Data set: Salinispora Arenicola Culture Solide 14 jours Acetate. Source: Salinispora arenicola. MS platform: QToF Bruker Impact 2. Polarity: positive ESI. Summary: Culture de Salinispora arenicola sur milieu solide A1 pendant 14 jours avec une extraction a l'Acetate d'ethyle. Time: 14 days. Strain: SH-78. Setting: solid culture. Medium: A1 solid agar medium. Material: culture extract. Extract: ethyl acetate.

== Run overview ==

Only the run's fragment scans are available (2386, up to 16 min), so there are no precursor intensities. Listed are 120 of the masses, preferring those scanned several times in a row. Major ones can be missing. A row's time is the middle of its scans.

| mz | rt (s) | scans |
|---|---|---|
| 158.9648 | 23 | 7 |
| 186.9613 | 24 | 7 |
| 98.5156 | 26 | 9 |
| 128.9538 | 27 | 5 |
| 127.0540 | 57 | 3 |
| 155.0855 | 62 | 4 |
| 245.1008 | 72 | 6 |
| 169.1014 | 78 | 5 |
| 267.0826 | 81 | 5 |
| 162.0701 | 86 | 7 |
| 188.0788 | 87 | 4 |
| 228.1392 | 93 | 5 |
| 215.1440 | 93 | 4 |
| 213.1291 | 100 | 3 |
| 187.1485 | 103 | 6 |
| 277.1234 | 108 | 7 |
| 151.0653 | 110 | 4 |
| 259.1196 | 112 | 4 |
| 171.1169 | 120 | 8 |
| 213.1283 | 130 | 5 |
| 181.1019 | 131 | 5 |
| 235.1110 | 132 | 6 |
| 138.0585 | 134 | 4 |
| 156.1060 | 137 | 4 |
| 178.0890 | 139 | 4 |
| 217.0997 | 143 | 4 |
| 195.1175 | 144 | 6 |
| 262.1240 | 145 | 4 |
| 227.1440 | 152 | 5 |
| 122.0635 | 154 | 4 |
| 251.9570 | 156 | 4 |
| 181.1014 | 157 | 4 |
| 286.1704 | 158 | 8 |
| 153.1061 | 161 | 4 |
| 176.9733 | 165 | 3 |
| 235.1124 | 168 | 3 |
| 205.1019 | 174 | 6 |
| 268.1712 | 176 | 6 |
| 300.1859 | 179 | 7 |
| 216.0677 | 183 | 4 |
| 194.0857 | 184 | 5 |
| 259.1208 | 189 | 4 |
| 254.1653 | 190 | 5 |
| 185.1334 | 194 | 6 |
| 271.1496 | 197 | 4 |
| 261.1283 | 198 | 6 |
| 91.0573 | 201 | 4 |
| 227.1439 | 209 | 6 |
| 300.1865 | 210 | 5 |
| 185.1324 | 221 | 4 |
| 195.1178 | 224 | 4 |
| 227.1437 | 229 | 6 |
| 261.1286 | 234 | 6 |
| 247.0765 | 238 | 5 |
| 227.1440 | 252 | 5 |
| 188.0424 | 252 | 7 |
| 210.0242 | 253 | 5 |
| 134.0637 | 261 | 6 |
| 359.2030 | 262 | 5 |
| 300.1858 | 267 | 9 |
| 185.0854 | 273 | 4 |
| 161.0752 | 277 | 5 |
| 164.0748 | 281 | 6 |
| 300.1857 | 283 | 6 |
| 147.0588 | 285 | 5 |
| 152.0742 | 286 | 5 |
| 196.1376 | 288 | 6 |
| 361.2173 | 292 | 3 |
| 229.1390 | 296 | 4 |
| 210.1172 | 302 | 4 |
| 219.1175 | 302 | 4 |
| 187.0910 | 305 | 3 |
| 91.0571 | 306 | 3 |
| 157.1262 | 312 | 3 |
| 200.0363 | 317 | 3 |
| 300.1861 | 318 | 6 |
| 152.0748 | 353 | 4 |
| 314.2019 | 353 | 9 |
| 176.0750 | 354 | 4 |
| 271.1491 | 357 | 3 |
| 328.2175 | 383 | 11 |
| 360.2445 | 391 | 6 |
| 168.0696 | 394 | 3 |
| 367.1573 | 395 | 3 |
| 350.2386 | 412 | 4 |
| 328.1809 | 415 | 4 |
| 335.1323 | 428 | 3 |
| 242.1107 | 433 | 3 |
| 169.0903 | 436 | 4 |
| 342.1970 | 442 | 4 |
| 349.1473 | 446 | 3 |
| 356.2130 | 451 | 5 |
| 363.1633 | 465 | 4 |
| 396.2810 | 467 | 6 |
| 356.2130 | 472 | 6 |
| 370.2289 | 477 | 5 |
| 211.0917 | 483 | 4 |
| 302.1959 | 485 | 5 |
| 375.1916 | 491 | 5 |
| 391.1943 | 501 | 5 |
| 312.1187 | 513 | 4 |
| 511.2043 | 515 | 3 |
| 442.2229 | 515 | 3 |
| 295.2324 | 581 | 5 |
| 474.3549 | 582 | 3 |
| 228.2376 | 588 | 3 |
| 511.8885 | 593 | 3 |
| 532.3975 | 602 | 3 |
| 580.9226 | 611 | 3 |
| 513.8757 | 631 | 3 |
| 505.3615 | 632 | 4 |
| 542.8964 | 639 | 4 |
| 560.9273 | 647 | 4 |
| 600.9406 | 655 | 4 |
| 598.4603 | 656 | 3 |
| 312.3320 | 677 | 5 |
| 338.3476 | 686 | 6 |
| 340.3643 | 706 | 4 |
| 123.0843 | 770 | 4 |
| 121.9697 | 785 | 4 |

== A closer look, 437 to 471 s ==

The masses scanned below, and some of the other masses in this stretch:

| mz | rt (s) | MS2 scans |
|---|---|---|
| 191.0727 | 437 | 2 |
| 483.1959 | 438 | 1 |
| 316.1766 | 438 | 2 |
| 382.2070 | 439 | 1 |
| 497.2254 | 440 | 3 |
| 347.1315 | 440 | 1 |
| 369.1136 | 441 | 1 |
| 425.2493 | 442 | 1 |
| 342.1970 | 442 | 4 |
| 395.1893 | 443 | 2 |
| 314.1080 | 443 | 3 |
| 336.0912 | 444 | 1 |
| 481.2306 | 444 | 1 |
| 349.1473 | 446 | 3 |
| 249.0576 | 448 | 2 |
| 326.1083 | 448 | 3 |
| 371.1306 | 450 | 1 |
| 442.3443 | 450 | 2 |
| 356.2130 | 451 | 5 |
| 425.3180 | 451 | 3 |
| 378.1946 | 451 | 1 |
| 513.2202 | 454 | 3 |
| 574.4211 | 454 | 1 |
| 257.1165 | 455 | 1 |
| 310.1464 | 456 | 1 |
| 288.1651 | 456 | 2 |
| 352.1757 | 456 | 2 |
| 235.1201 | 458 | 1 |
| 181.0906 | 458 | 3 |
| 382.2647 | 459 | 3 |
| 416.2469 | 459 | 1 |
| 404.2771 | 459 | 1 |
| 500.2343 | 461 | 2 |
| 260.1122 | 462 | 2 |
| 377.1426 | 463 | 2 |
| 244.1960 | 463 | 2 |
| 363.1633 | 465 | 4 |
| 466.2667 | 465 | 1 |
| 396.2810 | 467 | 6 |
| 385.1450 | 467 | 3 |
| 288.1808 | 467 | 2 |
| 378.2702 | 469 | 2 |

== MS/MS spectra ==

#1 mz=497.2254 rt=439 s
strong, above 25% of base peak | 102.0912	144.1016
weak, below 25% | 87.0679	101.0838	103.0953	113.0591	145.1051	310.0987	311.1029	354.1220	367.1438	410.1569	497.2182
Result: C29H29N4O4+; most likely C29H28N4O4 as [M+H]+. No structure assigned. Likely class: Indoles and derivatives.
Possible structures for C29H28N4O4 [M+H]+ (probability): 4'-N-methyl-5'-hydroxystaurosporine, COC1C(N(C)C)C(O)C2OC1(C)n1c3ccccc3c3c4c(c5c6ccccc6n2c5c31)C(=O)NC4: 0.13 | COC1C(N(C)C)CC2OC1(C)n1c3ccccc3c3c4c(c5c6ccccc6n2c5c31)C(=O)NC4O (in silico): 0.03 | none of these: 0.84
Annotated peaks: 102.0912 C5H12NO+ | 144.1016 C7H14NO2+ | 497.2182 C29H29N4O4+ precursor

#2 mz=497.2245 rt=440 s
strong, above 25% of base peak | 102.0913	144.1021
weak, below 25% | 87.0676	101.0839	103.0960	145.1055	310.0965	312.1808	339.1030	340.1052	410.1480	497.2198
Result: C29H29N4O4+; most likely C29H28N4O4 as [M+H]+. No structure assigned. Likely class: Indoles and derivatives.
Possible structures for C29H28N4O4 [M+H]+ (probability): 4'-N-methyl-5'-hydroxystaurosporine, COC1C(N(C)C)C(O)C2OC1(C)n1c3ccccc3c3c4c(c5c6ccccc6n2c5c31)C(=O)NC4: 0.13 | COC1C(N(C)C)CC2OC1(C)n1c3ccccc3c3c4c(c5c6ccccc6n2c5c31)C(=O)NC4O (in silico): 0.03 | none of these: 0.84
Annotated peaks: 102.0913 C5H12NO+ | 144.1021 C7H14NO2+ | 497.2198 C29H29N4O4+ precursor

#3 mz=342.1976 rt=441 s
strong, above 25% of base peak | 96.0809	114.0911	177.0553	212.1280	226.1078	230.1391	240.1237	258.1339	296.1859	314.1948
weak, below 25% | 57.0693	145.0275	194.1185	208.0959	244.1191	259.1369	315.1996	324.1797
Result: Best ion formula, uncertain: C17H28NO6+.
Annotated peaks: 57.0693 C4H9+ | 96.0809 C6H10N+ | 114.0911 C6H12NO+ | 145.0275 C9H5O2+ | 177.0553 C10H9O3+ | 194.1185 C11H16NO2+ loss of C6H12O4 | 208.0959 C11H14NO3+ loss of C6H14O3 | 212.1280 C11H18NO3+ loss of C6H10O3 | 226.1078 C11H16NO4+ loss of C6H12O2 | 230.1391 C11H20NO4+ loss of C6H8O2 | 240.1237 C12H18NO4+ loss of C5H10O2 | 244.1191 C11H18NO5+ loss of C6H10O | 258.1339 C12H20NO5+ loss of C5H8O | 296.1859 C16H26NO4+ loss of CH2O2 | 314.1948 C16H28NO5+ loss of CO | 324.1797 C17H26NO5+ loss of H2O

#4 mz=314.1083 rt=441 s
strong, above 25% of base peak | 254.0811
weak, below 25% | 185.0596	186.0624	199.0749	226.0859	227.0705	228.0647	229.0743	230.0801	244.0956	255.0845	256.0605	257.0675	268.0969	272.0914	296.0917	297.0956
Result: C17H16NO5+; most likely C17H15NO5 as [M+H]+. No structure assigned.
Annotated peaks: 185.0596 C12H9O2+ loss of C5H7NO3 | 226.0859 C14H12NO2+ loss of C3H4O3 | 228.0647 C13H10NO3+ loss of C4H6O2 | 254.0811 C15H12NO3+ loss of C2H4O2 | 256.0605 C14H10NO4+ loss of C3H6O | 268.0969 C16H14NO3+ loss of CH2O2 | 272.0914 C15H14NO4+ loss of C2H2O | 296.0917 C17H14NO4+ loss of H2O

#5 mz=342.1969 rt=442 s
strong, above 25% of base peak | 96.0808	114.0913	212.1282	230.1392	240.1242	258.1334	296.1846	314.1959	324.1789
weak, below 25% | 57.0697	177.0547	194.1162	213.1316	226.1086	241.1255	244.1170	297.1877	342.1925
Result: Best ion formula, uncertain: C17H28NO6+.
Annotated peaks: 57.0697 C4H9+ | 96.0808 C6H10N+ | 114.0913 C6H12NO+ | 177.0547 C10H9O3+ | 194.1162 C11H16NO2+ loss of C6H12O4 | 212.1282 C11H18NO3+ loss of C6H10O3 | 226.1086 C11H16NO4+ loss of C6H12O2 | 230.1392 C11H20NO4+ loss of C6H8O2 | 240.1242 C12H18NO4+ loss of C5H10O2 | 244.1170 C11H18NO5+ loss of C6H10O | 258.1334 C12H20NO5+ loss of C5H8O | 296.1846 C16H26NO4+ loss of CH2O2 | 314.1959 C16H28NO5+ loss of CO | 324.1789 C17H26NO5+ loss of H2O | 342.1925 C17H28NO6+ precursor

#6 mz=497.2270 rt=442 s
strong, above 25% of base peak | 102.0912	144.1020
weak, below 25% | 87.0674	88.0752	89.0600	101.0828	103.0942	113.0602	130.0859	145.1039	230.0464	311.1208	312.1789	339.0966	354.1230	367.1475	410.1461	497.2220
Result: C29H29N4O4+; most likely C29H28N4O4 as [M+H]+. No structure assigned. Likely class: Indoles and derivatives.
Possible structures for C29H28N4O4 [M+H]+ (probability): 4'-N-methyl-5'-hydroxystaurosporine, COC1C(N(C)C)C(O)C2OC1(C)n1c3ccccc3c3c4c(c5c6ccccc6n2c5c31)C(=O)NC4: 0.13 | COC1C(N(C)C)CC2OC1(C)n1c3ccccc3c3c4c(c5c6ccccc6n2c5c31)C(=O)NC4O (in silico): 0.03 | none of these: 0.84
Annotated peaks: 102.0912 C5H12NO+ | 130.0859 C6H12NO2+ | 144.1020 C7H14NO2+ | 497.2220 C29H29N4O4+ precursor

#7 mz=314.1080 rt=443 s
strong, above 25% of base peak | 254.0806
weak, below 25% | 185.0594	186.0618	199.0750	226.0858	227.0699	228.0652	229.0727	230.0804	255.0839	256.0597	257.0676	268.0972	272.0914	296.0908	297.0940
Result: C17H16NO5+; most likely C17H15NO5 as [M+H]+. No structure assigned.
Annotated peaks: 185.0594 C12H9O2+ loss of C5H7NO3 | 226.0858 C14H12NO2+ loss of C3H4O3 | 228.0652 C13H10NO3+ loss of C4H6O2 | 254.0806 C15H12NO3+ loss of C2H4O2 | 256.0597 C14H10NO4+ loss of C3H6O | 272.0914 C15H14NO4+ loss of C2H2O | 296.0908 C17H14NO4+ loss of H2O

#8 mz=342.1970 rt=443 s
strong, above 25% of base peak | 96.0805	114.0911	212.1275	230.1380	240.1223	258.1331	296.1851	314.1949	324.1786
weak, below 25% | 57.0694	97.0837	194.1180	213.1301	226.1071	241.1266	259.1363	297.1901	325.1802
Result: Best ion formula, uncertain: C17H28NO6+.
Annotated peaks: 57.0694 C4H9+ | 96.0805 C6H10N+ | 114.0911 C6H12NO+ | 194.1180 C11H16NO2+ loss of C6H12O4 | 212.1275 C11H18NO3+ loss of C6H10O3 | 226.1071 C11H16NO4+ loss of C6H12O2 | 230.1380 C11H20NO4+ loss of C6H8O2 | 240.1223 C12H18NO4+ loss of C5H10O2 | 258.1331 C12H20NO5+ loss of C5H8O | 296.1851 C16H26NO4+ loss of CH2O2 | 314.1949 C16H28NO5+ loss of CO | 324.1786 C17H26NO5+ loss of H2O

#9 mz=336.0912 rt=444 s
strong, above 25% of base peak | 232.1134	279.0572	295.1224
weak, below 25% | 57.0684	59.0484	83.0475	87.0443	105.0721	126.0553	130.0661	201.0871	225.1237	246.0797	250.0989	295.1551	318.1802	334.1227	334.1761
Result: Elutes with scan 4, and the two masses fit one molecule, C17H15NO5, as [M+H]+ there and [M+Na]+ here. The ion is then C17H15NNaO5+.

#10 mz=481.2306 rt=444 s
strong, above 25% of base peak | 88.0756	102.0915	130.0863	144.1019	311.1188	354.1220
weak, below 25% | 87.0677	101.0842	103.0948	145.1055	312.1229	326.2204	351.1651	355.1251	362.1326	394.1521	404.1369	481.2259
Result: Best ion formula, uncertain: C29H29N4O3+. The call may need more than this one scan.
Possible structures for C29H28N4O3 [M+H]+ (probability): N,N-Dimethylstaurosporine, COC1C(N(C)C)CC2OC1(C)n1c3ccccc3c3c4c(c5c6ccccc6n2c5c31)C(=O)NC4: 0.23 | none of these: 0.77
Annotated peaks: 88.0756 C4H10NO+ | 102.0915 C5H12NO+ | 130.0863 C6H12NO2+ | 144.1019 C7H14NO2+ | 311.1188 C21H15N2O+ loss of C8H14N2O2 | 354.1220 C22H16N3O2+ loss of C7H13NO | 404.1369 C26H18N3O2+ | 481.2259 C29H29N4O3+ precursor

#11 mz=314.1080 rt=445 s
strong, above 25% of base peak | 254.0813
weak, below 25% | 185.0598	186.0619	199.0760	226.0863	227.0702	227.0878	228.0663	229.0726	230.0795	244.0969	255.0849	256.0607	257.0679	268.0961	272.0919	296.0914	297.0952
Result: C17H16NO5+; most likely C17H15NO5 as [M+H]+. No structure assigned.
Annotated peaks: 185.0598 C12H9O2+ loss of C5H7NO3 | 226.0863 C14H12NO2+ loss of C3H4O3 | 228.0663 C13H10NO3+ loss of C4H6O2 | 254.0813 C15H12NO3+ loss of C2H4O2 | 256.0607 C14H10NO4+ loss of C3H6O | 268.0961 C16H14NO3+ loss of CH2O2 | 272.0919 C15H14NO4+ loss of C2H2O | 296.0914 C17H14NO4+ loss of H2O

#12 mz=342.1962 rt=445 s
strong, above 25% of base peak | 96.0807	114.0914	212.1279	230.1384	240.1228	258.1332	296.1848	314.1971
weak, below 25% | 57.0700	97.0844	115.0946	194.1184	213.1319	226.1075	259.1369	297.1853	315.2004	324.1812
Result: Best ion formula, uncertain: C17H28NO6+.
Annotated peaks: 57.0700 C4H9+ | 96.0807 C6H10N+ | 114.0914 C6H12NO+ | 194.1184 C11H16NO2+ loss of C6H12O4 | 212.1279 C11H18NO3+ loss of C6H10O3 | 226.1075 C11H16NO4+ loss of C6H12O2 | 230.1384 C11H20NO4+ loss of C6H8O2 | 240.1228 C12H18NO4+ loss of C5H10O2 | 258.1332 C12H20NO5+ loss of C5H8O | 296.1848 C16H26NO4+ loss of CH2O2 | 314.1971 C16H28NO5+ loss of CO | 324.1812 C17H26NO5+ loss of H2O

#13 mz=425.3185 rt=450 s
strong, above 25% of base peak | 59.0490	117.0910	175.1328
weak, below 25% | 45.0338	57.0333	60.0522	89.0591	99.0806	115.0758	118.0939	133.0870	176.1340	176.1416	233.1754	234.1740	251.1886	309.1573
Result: Best ion formula, uncertain: C21H45O8+. This ion alone may not settle the call.
Annotated peaks: 57.0333 C3H5O+ | 59.0490 C3H7O+ | 89.0591 C4H9O2+ | 99.0806 C6H11O+ | 117.0910 C6H13O2+ | 133.0870 C6H13O3+ | 175.1328 C9H19O3+ | 233.1754 C12H25O4+ loss of C9H20O4

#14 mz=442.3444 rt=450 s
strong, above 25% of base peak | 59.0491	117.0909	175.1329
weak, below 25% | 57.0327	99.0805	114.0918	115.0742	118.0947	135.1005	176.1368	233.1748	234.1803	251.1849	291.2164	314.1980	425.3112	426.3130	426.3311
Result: [M+NH4]+ of C21H44O8, probably PPG (7), CC(O)COC(C)COC(C)COC(C)COC(C)COC(C)COC(C)CO. Likely class: Organooxygen compounds.
Possible structures for C21H44O8 [M+NH4]+ (probability): PPG (7), CC(O)COC(C)COC(C)COC(C)COC(C)COC(C)COC(C)CO: 0.84 | CC(O)COCC(C)OCC(C)OCC(C)OCC(C)OCC(C)OCC(C)O: 0.03 | none of these: 0.13
Annotated peaks: 57.0327 C3H5O+ | 59.0491 C3H7O+ | 99.0805 C6H11O+ | 117.0909 C6H13O2+ | 175.1329 C9H19O3+ | 233.1748 C12H25O4+ | 251.1849 C12H27O5+ loss of C9H21NO3 | 425.3112 C21H45O8+ loss of NH3

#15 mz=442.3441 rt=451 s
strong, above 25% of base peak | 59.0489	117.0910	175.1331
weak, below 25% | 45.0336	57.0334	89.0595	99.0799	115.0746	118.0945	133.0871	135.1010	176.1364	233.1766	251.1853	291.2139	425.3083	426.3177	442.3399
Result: [M+NH4]+ of C21H44O8, probably PPG (7), CC(O)COC(C)COC(C)COC(C)COC(C)COC(C)COC(C)CO.
Possible structures for C21H44O8 [M+NH4]+ (probability): PPG (7), CC(O)COC(C)COC(C)COC(C)COC(C)COC(C)COC(C)CO: 0.84 | CC(O)COCC(C)OCC(C)OCC(C)OCC(C)OCC(C)OCC(C)O: 0.03 | none of these: 0.13
Annotated peaks: 45.0336 C2H5O+ | 57.0334 C3H5O+ | 59.0489 C3H7O+ | 89.0595 C4H9O2+ | 99.0799 C6H11O+ | 117.0910 C6H13O2+ | 175.1331 C9H19O3+ | 233.1766 C15H23NO+• | 251.1853 C12H27O5+ loss of C9H21NO3 | 425.3083 C21H45O8+ loss of NH3 | 442.3399 C21H48NO8+ precursor

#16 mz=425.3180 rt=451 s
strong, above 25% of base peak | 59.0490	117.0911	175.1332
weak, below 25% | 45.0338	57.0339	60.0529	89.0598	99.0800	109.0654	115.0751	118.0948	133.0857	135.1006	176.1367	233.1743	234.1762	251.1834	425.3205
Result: Appears at about the same time as scan 14, and the two masses fit one molecule, C21H44O8, as [M+NH4]+ there and [M+H]+ here. So this ion is probably C21H45O8+.
Annotated peaks: 57.0339 C3H5O+ | 59.0490 C3H7O+ | 89.0598 C4H9O2+ | 99.0800 C6H11O+ | 115.0751 C6H11O2+ | 117.0911 C6H13O2+ | 133.0857 C6H13O3+ | 175.1332 C9H19O3+ | 233.1743 C12H25O4+ loss of C9H20O4

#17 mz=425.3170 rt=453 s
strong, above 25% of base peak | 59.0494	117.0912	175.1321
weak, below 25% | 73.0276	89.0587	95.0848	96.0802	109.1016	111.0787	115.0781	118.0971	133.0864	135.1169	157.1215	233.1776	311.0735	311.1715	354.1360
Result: Comes out with scan 14, and together they fit one molecule, C21H44O8, as [M+NH4]+ there and [M+H]+ here. [M+H]+ of C21H44O8; a weak lead is PPG (7), CC(O)COC(C)COC(C)COC(C)COC(C)COC(C)COC(C)CO or something close to it. This ion alone may not settle the call.
Annotated peaks: 59.0494 C3H7O+ | 73.0276 C3H5O2+ | 89.0587 C4H9O2+ | 95.0848 C7H11+ | 109.1016 C8H13+ | 117.0912 C6H13O2+ | 133.0864 C6H13O3+ | 135.1169 C10H15+ | 157.1215 C9H17O2+ | 175.1321 C9H19O3+ | 311.1715 C13H27O8+ loss of C8H18

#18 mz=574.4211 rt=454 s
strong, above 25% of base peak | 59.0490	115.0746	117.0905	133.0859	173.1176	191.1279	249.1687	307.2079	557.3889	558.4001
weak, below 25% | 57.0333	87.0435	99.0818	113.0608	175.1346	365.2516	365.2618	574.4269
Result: C27H60NO11+; most likely C27H56O11 as [M+NH4]+. No structure assigned.
Annotated peaks: 57.0333 C3H5O+ | 59.0490 C3H7O+ | 87.0435 C4H7O2+ | 113.0608 C6H9O2+ | 115.0746 C6H11O2+ | 117.0905 C6H13O2+ | 133.0859 C6H13O3+ | 173.1176 C9H17O3+ | 175.1346 C12H17N+• | 191.1279 C9H19O4+ | 249.1687 C12H25O5+ | 557.3889 C27H57O11+ loss of NH3

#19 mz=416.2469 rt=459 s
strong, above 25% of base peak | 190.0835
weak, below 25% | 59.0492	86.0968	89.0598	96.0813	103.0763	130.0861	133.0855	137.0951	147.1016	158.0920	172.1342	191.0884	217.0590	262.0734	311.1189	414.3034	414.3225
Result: Best ion formula, uncertain: C24H34NO5+. The call may need more than this one scan.
Annotated peaks: 59.0492 C3H7O+ | 86.0968 C5H12N+ | 96.0813 C6H10N+ | 103.0763 C5H11O2+ | 130.0861 C6H12NO2+ | 137.0951 C9H13O+ | 147.1016 C7H15O3+ | 172.1342 C9H18NO2+

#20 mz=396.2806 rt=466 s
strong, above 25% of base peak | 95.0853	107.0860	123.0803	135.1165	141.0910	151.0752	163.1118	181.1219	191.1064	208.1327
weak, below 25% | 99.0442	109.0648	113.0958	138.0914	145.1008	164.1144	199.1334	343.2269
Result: Best ion formula, uncertain: C22H38NO5+. This ion alone may not settle the call.
Annotated peaks: 95.0853 C7H11+ | 99.0442 C5H7O2+ | 107.0860 C8H11+ | 109.0648 C7H9O+ | 113.0958 C7H13O+ | 123.0803 C8H11O+ | 135.1165 C10H15+ | 138.0914 C8H12NO+ | 141.0910 C8H13O2+ | 145.1008 C11H13+ | 151.0752 C9H11O2+ | 163.1118 C11H15O+ | 181.1219 C11H17O2+ | 191.1064 C12H15O2+ | 199.1334 C11H19O3+ loss of C11H19NO2 | 208.1327 C12H18NO2+ loss of C10H20O3 | 343.2269 C22H31O3+ loss of 2 H2O + NH3

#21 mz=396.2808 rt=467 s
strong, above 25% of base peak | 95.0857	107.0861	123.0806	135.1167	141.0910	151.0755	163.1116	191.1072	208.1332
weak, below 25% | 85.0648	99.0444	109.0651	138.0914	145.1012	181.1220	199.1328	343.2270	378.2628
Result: Best ion formula, uncertain: C22H38NO5+. This ion alone may not settle the call.
Annotated peaks: 85.0648 C5H9O+ | 95.0857 C7H11+ | 99.0444 C5H7O2+ | 107.0861 C8H11+ | 109.0651 C7H9O+ | 123.0806 C8H11O+ | 135.1167 C10H15+ | 138.0914 C8H12NO+ | 141.0910 C8H13O2+ | 145.1012 C11H13+ | 151.0755 C9H11O2+ | 163.1116 C11H15O+ | 181.1220 C11H17O2+ | 191.1072 C12H15O2+ | 199.1328 C11H19O3+ loss of C11H19NO2 | 208.1332 C12H18NO2+ loss of C10H20O3 | 343.2270 C22H31O3+ loss of 2 H2O + NH3 | 378.2628 C22H36NO4+ loss of H2O

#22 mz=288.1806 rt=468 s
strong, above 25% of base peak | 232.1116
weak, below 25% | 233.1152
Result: Best ion formula, uncertain: C21H22N+.
Annotated peaks: 232.1116 C17H14N+ loss of C4H8

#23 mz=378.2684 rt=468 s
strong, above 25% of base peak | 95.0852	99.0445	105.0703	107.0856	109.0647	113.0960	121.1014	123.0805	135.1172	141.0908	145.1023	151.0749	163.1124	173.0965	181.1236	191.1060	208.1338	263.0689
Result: Best ion formula, uncertain: C22H36NO4+.
Annotated peaks: 95.0852 C7H11+ | 99.0445 C5H7O2+ | 105.0703 C8H9+ | 107.0856 C8H11+ | 109.0647 C7H9O+ | 113.0960 C7H13O+ | 121.1014 C9H13+ | 123.0805 C8H11O+ | 135.1172 C10H15+ | 141.0908 C8H13O2+ | 145.1023 C11H13+ | 151.0749 C9H11O2+ | 163.1124 C11H15O+ | 173.0965 C12H13O+ | 191.1060 C12H15O2+ loss of C10H21NO2 | 208.1338 C12H18NO2+ loss of C10H18O2

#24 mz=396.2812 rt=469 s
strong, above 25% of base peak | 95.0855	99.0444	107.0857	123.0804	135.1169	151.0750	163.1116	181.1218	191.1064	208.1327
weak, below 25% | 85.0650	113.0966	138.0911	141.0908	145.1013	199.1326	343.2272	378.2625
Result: Best ion formula, uncertain: C22H38NO5+. This ion alone may not settle the call.
Annotated peaks: 85.0650 C5H9O+ | 95.0855 C7H11+ | 99.0444 C5H7O2+ | 107.0857 C8H11+ | 113.0966 C7H13O+ | 123.0804 C8H11O+ | 135.1169 C10H15+ | 138.0911 C8H12NO+ | 141.0908 C8H13O2+ | 145.1013 C11H13+ | 151.0750 C9H11O2+ | 163.1116 C11H15O+ | 181.1218 C11H17O2+ | 191.1064 C12H15O2+ | 199.1326 C11H19O3+ loss of C11H19NO2 | 208.1327 C12H18NO2+ loss of C10H20O3 | 343.2272 C22H31O3+ loss of 2 H2O + NH3 | 378.2625 C22H36NO4+ loss of H2O

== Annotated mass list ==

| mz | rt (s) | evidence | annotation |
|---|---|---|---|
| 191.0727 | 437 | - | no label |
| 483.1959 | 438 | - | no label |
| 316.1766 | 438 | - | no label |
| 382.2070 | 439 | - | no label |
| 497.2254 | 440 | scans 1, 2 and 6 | probably C29H28N4O4 [M+H]+ |
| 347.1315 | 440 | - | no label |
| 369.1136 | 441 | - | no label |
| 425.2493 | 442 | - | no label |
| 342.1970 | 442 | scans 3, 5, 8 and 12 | tentatively C17H28NO6+ |
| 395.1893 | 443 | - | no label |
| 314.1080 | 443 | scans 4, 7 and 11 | probably C17H15NO5 [M+H]+ |
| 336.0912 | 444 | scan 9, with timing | probably [M+Na]+ of the molecule that gives 314.1080 (C17H15NO5) |
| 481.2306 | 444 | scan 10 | tentatively C29H29N4O3+ |
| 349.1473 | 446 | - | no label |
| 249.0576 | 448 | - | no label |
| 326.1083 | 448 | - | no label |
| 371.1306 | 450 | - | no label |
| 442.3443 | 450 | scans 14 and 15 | likely PPG (7), C21H44O8 [M+NH4]+, usually a lab contaminant |
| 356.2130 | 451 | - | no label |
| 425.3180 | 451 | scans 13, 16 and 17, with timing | probably [M+H]+ of the molecule that gives 442.3443 (likely PPG (7)), usually a lab contaminant |
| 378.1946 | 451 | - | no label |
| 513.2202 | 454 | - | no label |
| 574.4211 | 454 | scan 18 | probably C27H56O11 [M+NH4]+ |
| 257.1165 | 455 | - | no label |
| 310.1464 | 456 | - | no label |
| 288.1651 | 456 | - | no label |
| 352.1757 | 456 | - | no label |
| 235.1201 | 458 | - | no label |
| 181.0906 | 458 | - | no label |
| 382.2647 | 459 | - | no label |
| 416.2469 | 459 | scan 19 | tentatively C24H34NO5+ |
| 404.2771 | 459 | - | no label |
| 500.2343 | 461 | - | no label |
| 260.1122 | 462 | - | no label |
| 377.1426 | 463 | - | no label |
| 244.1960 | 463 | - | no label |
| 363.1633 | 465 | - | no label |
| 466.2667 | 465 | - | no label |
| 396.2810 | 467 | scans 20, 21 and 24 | tentatively C22H38NO5+ |
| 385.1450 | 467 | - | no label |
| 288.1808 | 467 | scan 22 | tentatively C21H22N+ |
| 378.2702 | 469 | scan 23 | tentatively C22H36NO4+ |

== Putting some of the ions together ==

- At 443 s, 2 masses probably come from one molecule, C17H15NO5: 314.1080 [M+H]+ and 336.0912 [M+Na]+.
- At 450 s, 2 masses probably come from one molecule, likely PPG (7) (C21H44O8), usually a lab contaminant: 442.3443 [M+NH4]+ and 425.3180 [M+H]+.